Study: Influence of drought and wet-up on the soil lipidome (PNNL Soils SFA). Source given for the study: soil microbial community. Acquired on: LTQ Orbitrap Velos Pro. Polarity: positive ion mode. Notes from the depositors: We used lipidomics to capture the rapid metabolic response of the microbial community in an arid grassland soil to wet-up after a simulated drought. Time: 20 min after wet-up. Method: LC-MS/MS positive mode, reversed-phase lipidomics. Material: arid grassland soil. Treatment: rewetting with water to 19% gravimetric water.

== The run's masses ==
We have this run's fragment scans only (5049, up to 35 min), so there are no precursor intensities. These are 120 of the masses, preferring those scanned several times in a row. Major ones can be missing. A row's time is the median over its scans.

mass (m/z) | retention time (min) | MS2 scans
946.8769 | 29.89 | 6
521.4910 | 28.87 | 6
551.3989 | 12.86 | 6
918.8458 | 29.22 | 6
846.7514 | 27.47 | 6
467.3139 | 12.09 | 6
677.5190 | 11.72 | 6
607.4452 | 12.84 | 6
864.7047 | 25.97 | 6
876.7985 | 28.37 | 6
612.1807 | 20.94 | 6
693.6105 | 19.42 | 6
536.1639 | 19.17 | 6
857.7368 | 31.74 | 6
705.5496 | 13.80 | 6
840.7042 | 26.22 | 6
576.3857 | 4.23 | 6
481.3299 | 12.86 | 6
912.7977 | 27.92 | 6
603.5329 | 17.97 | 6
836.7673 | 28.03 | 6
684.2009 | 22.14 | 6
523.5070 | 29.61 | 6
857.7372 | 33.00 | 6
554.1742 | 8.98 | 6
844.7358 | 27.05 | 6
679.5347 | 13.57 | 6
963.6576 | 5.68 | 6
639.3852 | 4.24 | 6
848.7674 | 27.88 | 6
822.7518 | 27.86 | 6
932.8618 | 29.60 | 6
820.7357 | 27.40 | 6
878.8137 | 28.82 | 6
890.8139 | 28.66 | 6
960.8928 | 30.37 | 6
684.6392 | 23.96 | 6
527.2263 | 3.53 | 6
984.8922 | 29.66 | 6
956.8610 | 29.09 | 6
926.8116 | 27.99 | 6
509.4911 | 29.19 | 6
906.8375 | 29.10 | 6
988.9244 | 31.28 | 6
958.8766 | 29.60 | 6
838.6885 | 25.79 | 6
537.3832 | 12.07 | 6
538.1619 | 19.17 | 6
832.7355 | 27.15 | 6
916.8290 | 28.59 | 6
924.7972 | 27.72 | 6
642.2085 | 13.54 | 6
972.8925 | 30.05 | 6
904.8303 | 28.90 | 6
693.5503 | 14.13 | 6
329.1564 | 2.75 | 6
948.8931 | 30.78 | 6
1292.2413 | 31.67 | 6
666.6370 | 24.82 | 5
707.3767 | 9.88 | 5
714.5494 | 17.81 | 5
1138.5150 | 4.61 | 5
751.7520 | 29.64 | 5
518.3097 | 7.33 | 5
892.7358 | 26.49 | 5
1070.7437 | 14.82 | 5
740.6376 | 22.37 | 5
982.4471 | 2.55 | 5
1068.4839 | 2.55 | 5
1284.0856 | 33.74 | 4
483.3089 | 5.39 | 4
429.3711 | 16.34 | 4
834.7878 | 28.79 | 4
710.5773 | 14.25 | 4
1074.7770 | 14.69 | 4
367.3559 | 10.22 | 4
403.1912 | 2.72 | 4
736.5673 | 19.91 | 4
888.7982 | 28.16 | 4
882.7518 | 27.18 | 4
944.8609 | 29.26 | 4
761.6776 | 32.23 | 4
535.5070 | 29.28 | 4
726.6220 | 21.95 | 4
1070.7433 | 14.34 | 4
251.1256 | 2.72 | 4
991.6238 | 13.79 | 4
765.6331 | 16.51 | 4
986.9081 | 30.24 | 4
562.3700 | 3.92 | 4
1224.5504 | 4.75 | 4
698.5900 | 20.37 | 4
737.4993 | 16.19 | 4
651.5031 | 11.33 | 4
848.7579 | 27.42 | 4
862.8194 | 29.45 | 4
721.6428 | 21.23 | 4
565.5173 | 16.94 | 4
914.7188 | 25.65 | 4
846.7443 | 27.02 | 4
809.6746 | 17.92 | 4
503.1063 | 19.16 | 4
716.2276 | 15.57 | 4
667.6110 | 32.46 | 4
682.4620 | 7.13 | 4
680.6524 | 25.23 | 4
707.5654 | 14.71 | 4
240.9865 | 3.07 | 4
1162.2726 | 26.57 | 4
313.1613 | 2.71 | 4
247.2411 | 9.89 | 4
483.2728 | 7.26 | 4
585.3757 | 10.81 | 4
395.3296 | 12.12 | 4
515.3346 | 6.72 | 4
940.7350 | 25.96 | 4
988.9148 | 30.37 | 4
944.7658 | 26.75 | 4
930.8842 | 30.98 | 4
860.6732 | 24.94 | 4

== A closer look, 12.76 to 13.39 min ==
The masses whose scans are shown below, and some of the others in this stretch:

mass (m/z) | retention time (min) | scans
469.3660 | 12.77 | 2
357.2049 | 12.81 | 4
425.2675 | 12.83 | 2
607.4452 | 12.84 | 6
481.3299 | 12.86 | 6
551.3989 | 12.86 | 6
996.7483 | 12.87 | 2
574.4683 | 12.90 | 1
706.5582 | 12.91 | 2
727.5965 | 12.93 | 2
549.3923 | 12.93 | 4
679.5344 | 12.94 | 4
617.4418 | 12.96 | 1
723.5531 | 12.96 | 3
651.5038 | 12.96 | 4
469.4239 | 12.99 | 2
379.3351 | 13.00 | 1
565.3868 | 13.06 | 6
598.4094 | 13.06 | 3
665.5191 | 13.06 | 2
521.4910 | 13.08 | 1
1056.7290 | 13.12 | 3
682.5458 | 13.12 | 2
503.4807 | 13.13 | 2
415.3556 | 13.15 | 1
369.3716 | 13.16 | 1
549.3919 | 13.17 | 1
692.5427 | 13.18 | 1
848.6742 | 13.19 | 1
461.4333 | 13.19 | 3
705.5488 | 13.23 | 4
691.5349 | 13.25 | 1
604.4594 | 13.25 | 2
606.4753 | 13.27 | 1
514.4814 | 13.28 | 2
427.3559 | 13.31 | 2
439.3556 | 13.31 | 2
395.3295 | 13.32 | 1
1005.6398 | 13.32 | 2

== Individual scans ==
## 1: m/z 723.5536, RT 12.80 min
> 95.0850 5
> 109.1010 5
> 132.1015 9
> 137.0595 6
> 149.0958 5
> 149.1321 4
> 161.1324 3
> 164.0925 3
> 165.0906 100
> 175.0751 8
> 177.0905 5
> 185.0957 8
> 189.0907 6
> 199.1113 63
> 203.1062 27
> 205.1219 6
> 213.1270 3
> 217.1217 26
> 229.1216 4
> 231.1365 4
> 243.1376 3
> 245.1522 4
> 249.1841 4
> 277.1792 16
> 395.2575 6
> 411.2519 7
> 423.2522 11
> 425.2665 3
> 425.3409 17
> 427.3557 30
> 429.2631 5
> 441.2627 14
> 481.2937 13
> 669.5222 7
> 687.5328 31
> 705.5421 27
C46H75O6+; most likely C46H74O6 as [M+H]+. No structure assigned. Estimated probability 0.73.
Peak assignments: m/z 705.5421 C46H73O5+; m/z 687.5328 C46H71O4+; m/z 669.5222 C46H69O3+; m/z 481.2937 C30H41O5+; m/z 441.2627 C27H37O5+; m/z 429.2631 C26H37O5+; m/z 427.3557 C29H47O2+; m/z 425.3409 C29H45O2+; m/z 423.2522 C27H35O4+; m/z 411.2519 C26H35O4+; m/z 395.2575 C26H35O3+; m/z 277.1792 C17H25O3+; m/z 249.1841 C16H25O2+; m/z 217.1217 C14H17O2+; m/z 205.1219 C13H17O2+; m/z 203.1062 C13H15O2+; m/z 199.1113 C14H15O+; m/z 189.0907 C12H13O2+; m/z 185.0957 C13H13O+; m/z 177.0905 C11H13O2+; m/z 175.0751 C11H11O2+; m/z 165.0906 C10H13O2+; m/z 149.0958 C10H13O+; m/z 137.0595 C8H9O2+; m/z 109.1010 C8H13+; m/z 95.0850 C7H11+

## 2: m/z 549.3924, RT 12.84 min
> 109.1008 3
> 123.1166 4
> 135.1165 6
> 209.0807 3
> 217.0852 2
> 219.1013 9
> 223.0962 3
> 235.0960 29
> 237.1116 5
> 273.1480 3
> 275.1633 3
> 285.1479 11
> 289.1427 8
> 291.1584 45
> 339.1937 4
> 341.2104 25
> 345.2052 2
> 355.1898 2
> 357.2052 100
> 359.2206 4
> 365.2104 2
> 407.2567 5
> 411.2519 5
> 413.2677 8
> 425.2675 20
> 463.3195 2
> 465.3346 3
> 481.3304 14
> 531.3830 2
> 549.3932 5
Tentative composition C36H53O4+. Estimated probability 0.79. Class: Prenol lipids.
Peak assignments: m/z 549.3932 C36H53O4+ precursor; m/z 481.3304 C31H45O4+; m/z 425.2675 C27H37O4+; m/z 413.2677 C26H37O4+; m/z 411.2519 C26H35O4+; m/z 407.2567 C27H35O3+; m/z 359.2206 C22H31O4+; m/z 357.2052 C22H29O4+; m/z 341.2104 C22H29O3+; m/z 291.1584 C17H23O4+; m/z 289.1427 C17H21O4+; m/z 285.1479 C18H21O3+; m/z 237.1116 C13H17O4+; m/z 235.0960 C13H15O4+; m/z 219.1013 C13H15O3+; m/z 135.1165 C10H15+

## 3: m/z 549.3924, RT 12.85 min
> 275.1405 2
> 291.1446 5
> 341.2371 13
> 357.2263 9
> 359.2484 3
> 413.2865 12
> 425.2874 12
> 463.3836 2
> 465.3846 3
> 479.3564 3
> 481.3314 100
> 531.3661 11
Tentative composition C36H53O4+. A better scan would help confirm this. Estimated probability 0.78.
Peak assignments: m/z 481.3314 C31H45O4+

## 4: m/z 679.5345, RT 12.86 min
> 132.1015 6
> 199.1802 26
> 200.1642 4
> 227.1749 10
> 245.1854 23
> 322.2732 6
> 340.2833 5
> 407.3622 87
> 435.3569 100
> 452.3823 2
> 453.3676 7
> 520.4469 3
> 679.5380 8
Tentative composition C38H71N4O6+. Estimated probability 0.58.
Peak assignments: m/z 679.5380 C38H71N4O6+ precursor; m/z 453.3676 C26H49N2O4+; m/z 435.3569 C26H47N2O3+; m/z 407.3622 C25H47N2O2+; m/z 340.2833 C20H38NO3+; m/z 322.2732 C20H36NO2+; m/z 245.1854 C12H25N2O3+; m/z 227.1749 C12H23N2O2+; m/z 199.1802 C11H23N2O+; m/z 132.1015 C6H14NO2+

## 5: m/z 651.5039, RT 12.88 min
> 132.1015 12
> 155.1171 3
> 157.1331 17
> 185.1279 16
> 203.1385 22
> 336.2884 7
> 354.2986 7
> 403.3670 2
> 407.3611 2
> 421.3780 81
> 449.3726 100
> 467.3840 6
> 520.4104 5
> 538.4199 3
Fragments with one fitting formula: 157.1331 C8H17N2O+, 132.1015 C6H14NO2+. No formula scored well. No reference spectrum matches.

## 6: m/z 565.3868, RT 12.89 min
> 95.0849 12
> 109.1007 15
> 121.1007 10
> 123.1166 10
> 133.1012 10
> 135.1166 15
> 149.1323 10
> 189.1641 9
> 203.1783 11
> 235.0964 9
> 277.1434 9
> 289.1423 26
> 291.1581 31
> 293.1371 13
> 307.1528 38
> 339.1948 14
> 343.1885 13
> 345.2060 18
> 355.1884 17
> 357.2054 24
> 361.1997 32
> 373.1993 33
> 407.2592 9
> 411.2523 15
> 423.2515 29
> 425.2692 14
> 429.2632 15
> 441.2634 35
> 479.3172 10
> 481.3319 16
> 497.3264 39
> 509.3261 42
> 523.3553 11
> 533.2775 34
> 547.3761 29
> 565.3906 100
Mass differences fit H2O to 547.3761, C4H8 to 509.3261, C5H8 to 497.3264. Candidate ion formulas, none certain: C36H53O5+, score 0.89. If C36H53O5+: peaks explained: 547.3761 C36H51O4+, 509.3261 C32H45O5+, 497.3264 C31H45O5+, 441.2634 C27H37O5+, 429.2632 C26H37O5+, 425.2692 C27H37O4+, 423.2515 C27H35O4+, 411.2523 C26H35O4+, 373.1993 C22H29O5+, 361.1997 C21H29O5+, 357.2054 C22H29O4+, 355.1884 C22H27O4+, 345.2060 C21H29O4+, 343.1885 C21H27O4+, 339.1948 C22H27O3+, 307.1528 C17H23O5+, 293.1371 C16H21O5+, 291.1581 C17H23O4+, 289.1423 C17H21O4+, 277.1434 C16H21O4+, 235.0964 C13H15O4+, 203.1783 C15H23+, 189.1641 C14H21+, 149.1323 C11H17+, 135.1166 C10H15+, 133.1012 C10H13+, 123.1166 C9H15+, 121.1007 C9H13+, 109.1007 C8H13+, 95.0849 C7H11+. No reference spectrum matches.

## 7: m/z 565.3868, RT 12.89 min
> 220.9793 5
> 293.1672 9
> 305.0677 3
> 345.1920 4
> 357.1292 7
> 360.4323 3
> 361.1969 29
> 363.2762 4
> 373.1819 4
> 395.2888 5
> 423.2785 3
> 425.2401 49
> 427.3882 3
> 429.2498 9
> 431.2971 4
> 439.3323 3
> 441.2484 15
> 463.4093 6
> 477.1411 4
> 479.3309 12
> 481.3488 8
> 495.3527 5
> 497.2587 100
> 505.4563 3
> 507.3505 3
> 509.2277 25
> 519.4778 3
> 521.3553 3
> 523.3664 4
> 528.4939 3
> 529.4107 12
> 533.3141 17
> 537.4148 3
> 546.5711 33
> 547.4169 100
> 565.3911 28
Ion formula C36H53O5+; adduct and structure open. A better scan would help confirm this. Some main peaks are unassigned, so the spectrum may be mixed.

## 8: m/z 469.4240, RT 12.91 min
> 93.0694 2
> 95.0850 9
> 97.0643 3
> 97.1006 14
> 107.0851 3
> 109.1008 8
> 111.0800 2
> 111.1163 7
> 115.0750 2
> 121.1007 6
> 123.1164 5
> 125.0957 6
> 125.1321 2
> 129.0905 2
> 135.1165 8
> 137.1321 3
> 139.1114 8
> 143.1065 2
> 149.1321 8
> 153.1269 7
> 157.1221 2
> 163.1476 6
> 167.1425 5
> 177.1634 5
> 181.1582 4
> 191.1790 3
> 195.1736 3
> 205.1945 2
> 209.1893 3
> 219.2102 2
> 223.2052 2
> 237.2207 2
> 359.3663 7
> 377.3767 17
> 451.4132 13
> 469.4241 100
Tentatively the lipid MG 26:1 (C29H56O4, [M+H]+). Estimated probability 0.61.
Peak assignments: m/z 469.4241 C29H57O4+ precursor; m/z 451.4132 C29H55O3+; m/z 377.3767 C26H49O+; m/z 359.3663 C26H47+; m/z 237.2207 C16H29O+; m/z 223.2052 C15H27O+; m/z 219.2102 C16H27+; m/z 209.1893 C14H25O+; m/z 205.1945 C15H25+; m/z 195.1736 C13H23O+; m/z 191.1790 C14H23+; m/z 181.1582 C12H21O+; m/z 177.1634 C13H21+; m/z 167.1425 C11H19O+; m/z 163.1476 C12H19+; m/z 157.1221 C9H17O2+; m/z 153.1269 C10H17O+; m/z 149.1321 C11H17+; m/z 143.1065 C8H15O2+; m/z 139.1114 C9H15O+; m/z 137.1321 C10H17+; m/z 135.1165 C10H15+; m/z 129.0905 C7H13O2+; m/z 125.1321 C9H17+; m/z 125.0957 C8H13O+; m/z 123.1164 C9H15+; m/z 121.1007 C9H13+; m/z 115.0750 C6H11O2+; m/z 111.1163 C8H15+; m/z 111.0800 C7H11O+; m/z 109.1008 C8H13+; m/z 107.0851 C8H11+; m/z 97.1006 C7H13+; m/z 97.0643 C6H9O+; m/z 95.0850 C7H11+; m/z 93.0694 C7H9+

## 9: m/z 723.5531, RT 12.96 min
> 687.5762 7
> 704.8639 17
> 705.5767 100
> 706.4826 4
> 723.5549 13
Ion formula C46H75O6+; adduct and structure open. A better scan would help confirm this. Some main peaks are unassigned, so the spectrum may be mixed.

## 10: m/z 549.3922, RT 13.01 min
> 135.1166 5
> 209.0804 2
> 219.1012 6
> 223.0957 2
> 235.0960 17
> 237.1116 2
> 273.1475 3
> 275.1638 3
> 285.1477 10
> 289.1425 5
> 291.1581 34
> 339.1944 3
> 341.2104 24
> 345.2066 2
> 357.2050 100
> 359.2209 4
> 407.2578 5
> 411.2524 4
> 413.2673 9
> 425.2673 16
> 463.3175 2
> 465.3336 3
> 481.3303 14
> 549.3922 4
Tentative composition C36H53O4+. Estimated probability 0.79.
Peak assignments: m/z 549.3922 C36H53O4+ precursor; m/z 481.3303 C31H45O4+; m/z 425.2673 C27H37O4+; m/z 413.2673 C26H37O4+; m/z 411.2524 C26H35O4+; m/z 407.2578 C27H35O3+; m/z 357.2050 C22H29O4+; m/z 341.2104 C22H29O3+; m/z 291.1581 C17H23O4+; m/z 289.1425 C17H21O4+; m/z 285.1477 C18H21O3+; m/z 235.0960 C13H15O4+; m/z 219.1012 C13H15O3+; m/z 135.1166 C10H15+

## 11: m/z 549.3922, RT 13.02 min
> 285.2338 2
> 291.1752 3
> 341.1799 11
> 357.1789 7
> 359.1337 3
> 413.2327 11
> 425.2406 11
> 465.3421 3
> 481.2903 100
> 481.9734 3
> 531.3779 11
Tentative composition C36H53O4+. A better scan would help confirm this. Some main peaks are unassigned, so the spectrum may be mixed.

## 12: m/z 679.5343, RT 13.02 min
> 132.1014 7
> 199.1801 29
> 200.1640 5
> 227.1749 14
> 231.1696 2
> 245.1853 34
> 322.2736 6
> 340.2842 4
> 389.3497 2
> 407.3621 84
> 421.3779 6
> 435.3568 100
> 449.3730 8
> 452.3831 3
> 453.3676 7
Tentative composition C38H71N4O6+. Estimated probability 0.58.
Peak assignments: m/z 453.3676 C26H49N2O4+; m/z 449.3730 C27H49N2O3+; m/z 435.3568 C26H47N2O3+; m/z 421.3779 C26H49N2O2+; m/z 407.3621 C25H47N2O2+; m/z 340.2842 C20H38NO3+; m/z 322.2736 C20H36NO2+; m/z 245.1853 C12H25N2O3+; m/z 227.1749 C12H23N2O2+; m/z 200.1640 C11H22NO2+; m/z 199.1801 C11H23N2O+; m/z 132.1014 C6H14NO2+

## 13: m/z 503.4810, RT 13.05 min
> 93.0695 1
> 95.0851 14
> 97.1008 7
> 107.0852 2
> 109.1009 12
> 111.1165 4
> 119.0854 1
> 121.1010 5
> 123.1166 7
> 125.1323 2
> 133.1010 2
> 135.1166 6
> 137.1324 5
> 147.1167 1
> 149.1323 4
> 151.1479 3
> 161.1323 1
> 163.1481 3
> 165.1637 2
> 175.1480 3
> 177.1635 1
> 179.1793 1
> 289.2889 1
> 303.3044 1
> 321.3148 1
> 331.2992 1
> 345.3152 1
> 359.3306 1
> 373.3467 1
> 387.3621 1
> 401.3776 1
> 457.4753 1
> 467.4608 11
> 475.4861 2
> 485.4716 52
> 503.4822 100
Ion formula C34H63O2+; adduct and structure open. Estimated probability 0.92.
Peak assignments: m/z 503.4822 C34H63O2+ precursor; m/z 485.4716 C34H61O+; m/z 467.4608 C34H59+; m/z 175.1480 C13H19+; m/z 163.1481 C12H19+; m/z 151.1479 C11H19+; m/z 149.1323 C11H17+; m/z 137.1324 C10H17+; m/z 135.1166 C10H15+; m/z 123.1166 C9H15+; m/z 121.1010 C9H13+; m/z 111.1165 C8H15+; m/z 109.1009 C8H13+; m/z 97.1008 C7H13+; m/z 95.0851 C7H11+

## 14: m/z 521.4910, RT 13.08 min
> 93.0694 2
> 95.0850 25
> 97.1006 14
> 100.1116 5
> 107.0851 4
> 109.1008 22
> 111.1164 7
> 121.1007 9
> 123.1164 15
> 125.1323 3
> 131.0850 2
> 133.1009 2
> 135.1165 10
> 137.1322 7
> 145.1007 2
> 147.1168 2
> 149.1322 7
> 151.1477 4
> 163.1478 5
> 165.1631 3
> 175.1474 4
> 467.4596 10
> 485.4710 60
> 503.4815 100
Tentatively the lipid FA 34:2;O (C34H64O3, [M+H]+). Estimated probability 0.59.
Peak assignments: m/z 503.4815 C34H63O2+; m/z 485.4710 C34H61O+; m/z 467.4596 C34H59+; m/z 175.1474 C13H19+; m/z 163.1478 C12H19+; m/z 151.1477 C11H19+; m/z 149.1322 C11H17+; m/z 137.1322 C10H17+; m/z 135.1165 C10H15+; m/z 123.1164 C9H15+; m/z 121.1007 C9H13+; m/z 111.1164 C8H15+; m/z 109.1008 C8H13+; m/z 107.0851 C8H11+; m/z 97.1006 C7H13+; m/z 95.0850 C7H11+

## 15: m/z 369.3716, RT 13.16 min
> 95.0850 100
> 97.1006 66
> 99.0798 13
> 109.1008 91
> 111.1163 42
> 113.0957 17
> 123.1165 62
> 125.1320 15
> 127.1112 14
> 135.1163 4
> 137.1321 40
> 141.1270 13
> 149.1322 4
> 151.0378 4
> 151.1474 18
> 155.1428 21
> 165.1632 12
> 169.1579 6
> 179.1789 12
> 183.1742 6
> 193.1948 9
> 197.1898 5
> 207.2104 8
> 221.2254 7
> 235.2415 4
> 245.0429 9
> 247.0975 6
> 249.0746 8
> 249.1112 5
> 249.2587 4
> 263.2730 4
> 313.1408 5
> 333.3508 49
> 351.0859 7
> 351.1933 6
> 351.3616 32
C24H49O2+; most likely C24H48O2 as [M+H]+. No structure assigned. Estimated probability 0.94.
Peak assignments: m/z 351.3616 C24H47O+; m/z 333.3508 C24H45+; m/z 197.1898 C13H25O+; m/z 193.1948 C14H25+; m/z 183.1742 C12H23O+; m/z 179.1789 C13H23+; m/z 169.1579 C11H21O+; m/z 165.1632 C12H21+; m/z 155.1428 C10H19O+; m/z 151.1474 C11H19+; m/z 141.1270 C9H17O+; m/z 137.1321 C10H17+; m/z 127.1112 C8H15O+; m/z 125.1320 C9H17+; m/z 123.1165 C9H15+; m/z 113.0957 C7H13O+; m/z 111.1163 C8H15+; m/z 109.1008 C8H13+; m/z 99.0798 C6H11O+; m/z 97.1006 C7H13+; m/z 95.0850 C7H11+

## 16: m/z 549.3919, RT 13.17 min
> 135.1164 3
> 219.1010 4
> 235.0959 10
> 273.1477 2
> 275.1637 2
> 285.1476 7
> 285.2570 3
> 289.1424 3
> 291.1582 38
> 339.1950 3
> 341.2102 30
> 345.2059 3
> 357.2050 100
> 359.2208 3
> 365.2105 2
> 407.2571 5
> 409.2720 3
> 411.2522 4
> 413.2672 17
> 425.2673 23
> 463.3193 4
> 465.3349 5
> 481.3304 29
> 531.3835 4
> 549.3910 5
Tentative composition C36H53O4+. Estimated probability 0.79.
Peak assignments: m/z 549.3910 C36H53O4+ precursor; m/z 531.3835 C36H51O3+; m/z 481.3304 C31H45O4+; m/z 465.3349 C31H45O3+; m/z 425.2673 C27H37O4+; m/z 413.2672 C26H37O4+; m/z 411.2522 C26H35O4+; m/z 407.2571 C27H35O3+; m/z 357.2050 C22H29O4+; m/z 341.2102 C22H29O3+; m/z 291.1582 C17H23O4+; m/z 285.1476 C18H21O3+; m/z 235.0959 C13H15O4+; m/z 219.1010 C13H15O3+

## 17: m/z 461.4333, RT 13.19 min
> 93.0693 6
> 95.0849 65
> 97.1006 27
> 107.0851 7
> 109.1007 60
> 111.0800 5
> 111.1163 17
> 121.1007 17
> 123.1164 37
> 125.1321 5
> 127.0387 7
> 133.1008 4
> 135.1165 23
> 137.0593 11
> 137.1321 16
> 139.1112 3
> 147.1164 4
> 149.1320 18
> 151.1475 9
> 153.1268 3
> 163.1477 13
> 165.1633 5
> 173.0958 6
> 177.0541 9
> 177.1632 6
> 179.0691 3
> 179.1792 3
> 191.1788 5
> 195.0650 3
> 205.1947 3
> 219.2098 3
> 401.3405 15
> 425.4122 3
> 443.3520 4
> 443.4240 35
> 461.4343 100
Tentative composition C31H57O2+. Estimated probability 0.75.
Peak assignments: m/z 461.4343 C31H57O2+ precursor; m/z 443.4240 C31H55O+; m/z 425.4122 C31H53+; m/z 219.2098 C16H27+; m/z 205.1947 C15H25+; m/z 191.1788 C14H23+; m/z 179.1792 C13H23+; m/z 177.1632 C13H21+; m/z 165.1633 C12H21+; m/z 163.1477 C12H19+; m/z 153.1268 C10H17O+; m/z 151.1475 C11H19+; m/z 149.1320 C11H17+; m/z 147.1164 C11H15+; m/z 139.1112 C9H15O+; m/z 137.1321 C10H17+; m/z 137.0593 C8H9O2+; m/z 135.1165 C10H15+; m/z 133.1008 C10H13+; m/z 125.1321 C9H17+; m/z 123.1164 C9H15+; m/z 121.1007 C9H13+; m/z 111.1163 C8H15+; m/z 111.0800 C7H11O+; m/z 109.1007 C8H13+; m/z 107.0851 C8H11+; m/z 97.1006 C7H13+; m/z 95.0849 C7H11+; m/z 93.0693 C7H9+

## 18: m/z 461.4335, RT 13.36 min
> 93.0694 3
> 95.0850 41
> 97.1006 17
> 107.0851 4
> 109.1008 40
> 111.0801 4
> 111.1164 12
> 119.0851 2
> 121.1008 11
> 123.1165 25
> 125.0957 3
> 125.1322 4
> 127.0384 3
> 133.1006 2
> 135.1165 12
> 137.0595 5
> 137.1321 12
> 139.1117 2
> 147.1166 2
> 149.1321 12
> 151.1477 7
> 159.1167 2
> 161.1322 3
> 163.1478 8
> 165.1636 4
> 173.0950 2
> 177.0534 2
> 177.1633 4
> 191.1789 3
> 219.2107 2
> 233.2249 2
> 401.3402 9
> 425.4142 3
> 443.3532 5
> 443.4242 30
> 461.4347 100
Tentative composition C31H57O2+. Estimated probability 0.75.
Peak assignments: m/z 461.4347 C31H57O2+ precursor; m/z 443.4242 C31H55O+; m/z 425.4142 C31H53+; m/z 233.2249 C17H29+; m/z 219.2107 C16H27+; m/z 191.1789 C14H23+; m/z 177.1633 C13H21+; m/z 165.1636 C12H21+; m/z 163.1478 C12H19+; m/z 161.1322 C12H17+; m/z 159.1167 C12H15+; m/z 151.1477 C11H19+; m/z 149.1321 C11H17+; m/z 147.1166 C11H15+; m/z 139.1117 C9H15O+; m/z 137.1321 C10H17+; m/z 137.0595 C8H9O2+; m/z 135.1165 C10H15+; m/z 133.1006 C10H13+; m/z 125.1322 C9H17+; m/z 125.0957 C8H13O+; m/z 123.1165 C9H15+; m/z 121.1008 C9H13+; m/z 119.0851 C9H11+; m/z 111.1164 C8H15+; m/z 111.0801 C7H11O+; m/z 109.1008 C8H13+; m/z 107.0851 C8H11+; m/z 97.1006 C7H13+; m/z 95.0850 C7H11+; m/z 93.0694 C7H9+

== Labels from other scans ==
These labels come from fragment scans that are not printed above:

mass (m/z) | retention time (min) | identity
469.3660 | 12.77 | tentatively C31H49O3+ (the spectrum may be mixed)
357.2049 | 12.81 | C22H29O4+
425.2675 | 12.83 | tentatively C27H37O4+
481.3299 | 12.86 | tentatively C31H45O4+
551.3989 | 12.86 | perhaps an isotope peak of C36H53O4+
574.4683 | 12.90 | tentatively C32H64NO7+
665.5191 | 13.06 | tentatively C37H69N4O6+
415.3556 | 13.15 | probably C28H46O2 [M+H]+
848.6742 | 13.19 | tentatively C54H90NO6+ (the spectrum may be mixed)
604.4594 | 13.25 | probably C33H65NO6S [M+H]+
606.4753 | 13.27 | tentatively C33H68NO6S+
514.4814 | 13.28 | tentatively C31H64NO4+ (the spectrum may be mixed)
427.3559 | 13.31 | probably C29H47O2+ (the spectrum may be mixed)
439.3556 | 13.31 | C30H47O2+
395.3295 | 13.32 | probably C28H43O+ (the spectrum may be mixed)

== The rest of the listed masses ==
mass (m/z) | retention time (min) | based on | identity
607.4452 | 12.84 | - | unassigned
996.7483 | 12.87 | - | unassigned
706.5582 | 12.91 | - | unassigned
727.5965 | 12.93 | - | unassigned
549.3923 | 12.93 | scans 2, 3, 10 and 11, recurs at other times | tentatively C36H53O4+ (perhaps background, or a peak's tail)
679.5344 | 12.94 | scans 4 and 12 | tentatively C38H71N4O6+
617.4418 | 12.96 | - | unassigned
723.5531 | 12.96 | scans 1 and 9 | probably C46H74O6 [M+H]+
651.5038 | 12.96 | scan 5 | unassigned
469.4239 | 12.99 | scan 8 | tentatively MG 26:1, C29H56O4 [M+H]+
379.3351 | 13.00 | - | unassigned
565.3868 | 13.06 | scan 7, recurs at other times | probably C36H53O5+ (the spectrum may be mixed) (perhaps background, or a peak's tail)
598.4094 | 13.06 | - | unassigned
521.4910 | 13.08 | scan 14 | tentatively FA 34:2;O, C34H64O3 [M+H]+
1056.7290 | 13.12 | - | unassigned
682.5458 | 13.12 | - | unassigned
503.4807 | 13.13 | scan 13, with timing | probably [M+H-H2O]+ of the molecule that gives 521.4910 (tentatively FA 34:2;O)
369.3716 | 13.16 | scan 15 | probably C24H48O2 [M+H]+
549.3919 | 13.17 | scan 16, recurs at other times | tentatively C36H53O4+ (perhaps background, or a peak's tail)
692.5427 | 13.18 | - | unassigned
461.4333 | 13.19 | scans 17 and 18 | tentatively C31H57O2+
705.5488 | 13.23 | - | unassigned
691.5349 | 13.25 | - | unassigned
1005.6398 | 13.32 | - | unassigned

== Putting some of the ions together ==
- At 13.08 min, 2 masses probably come from one molecule, tentatively FA 34:2;O (C34H64O3): 521.4910 [M+H]+ and 503.4807 [M+H-H2O]+.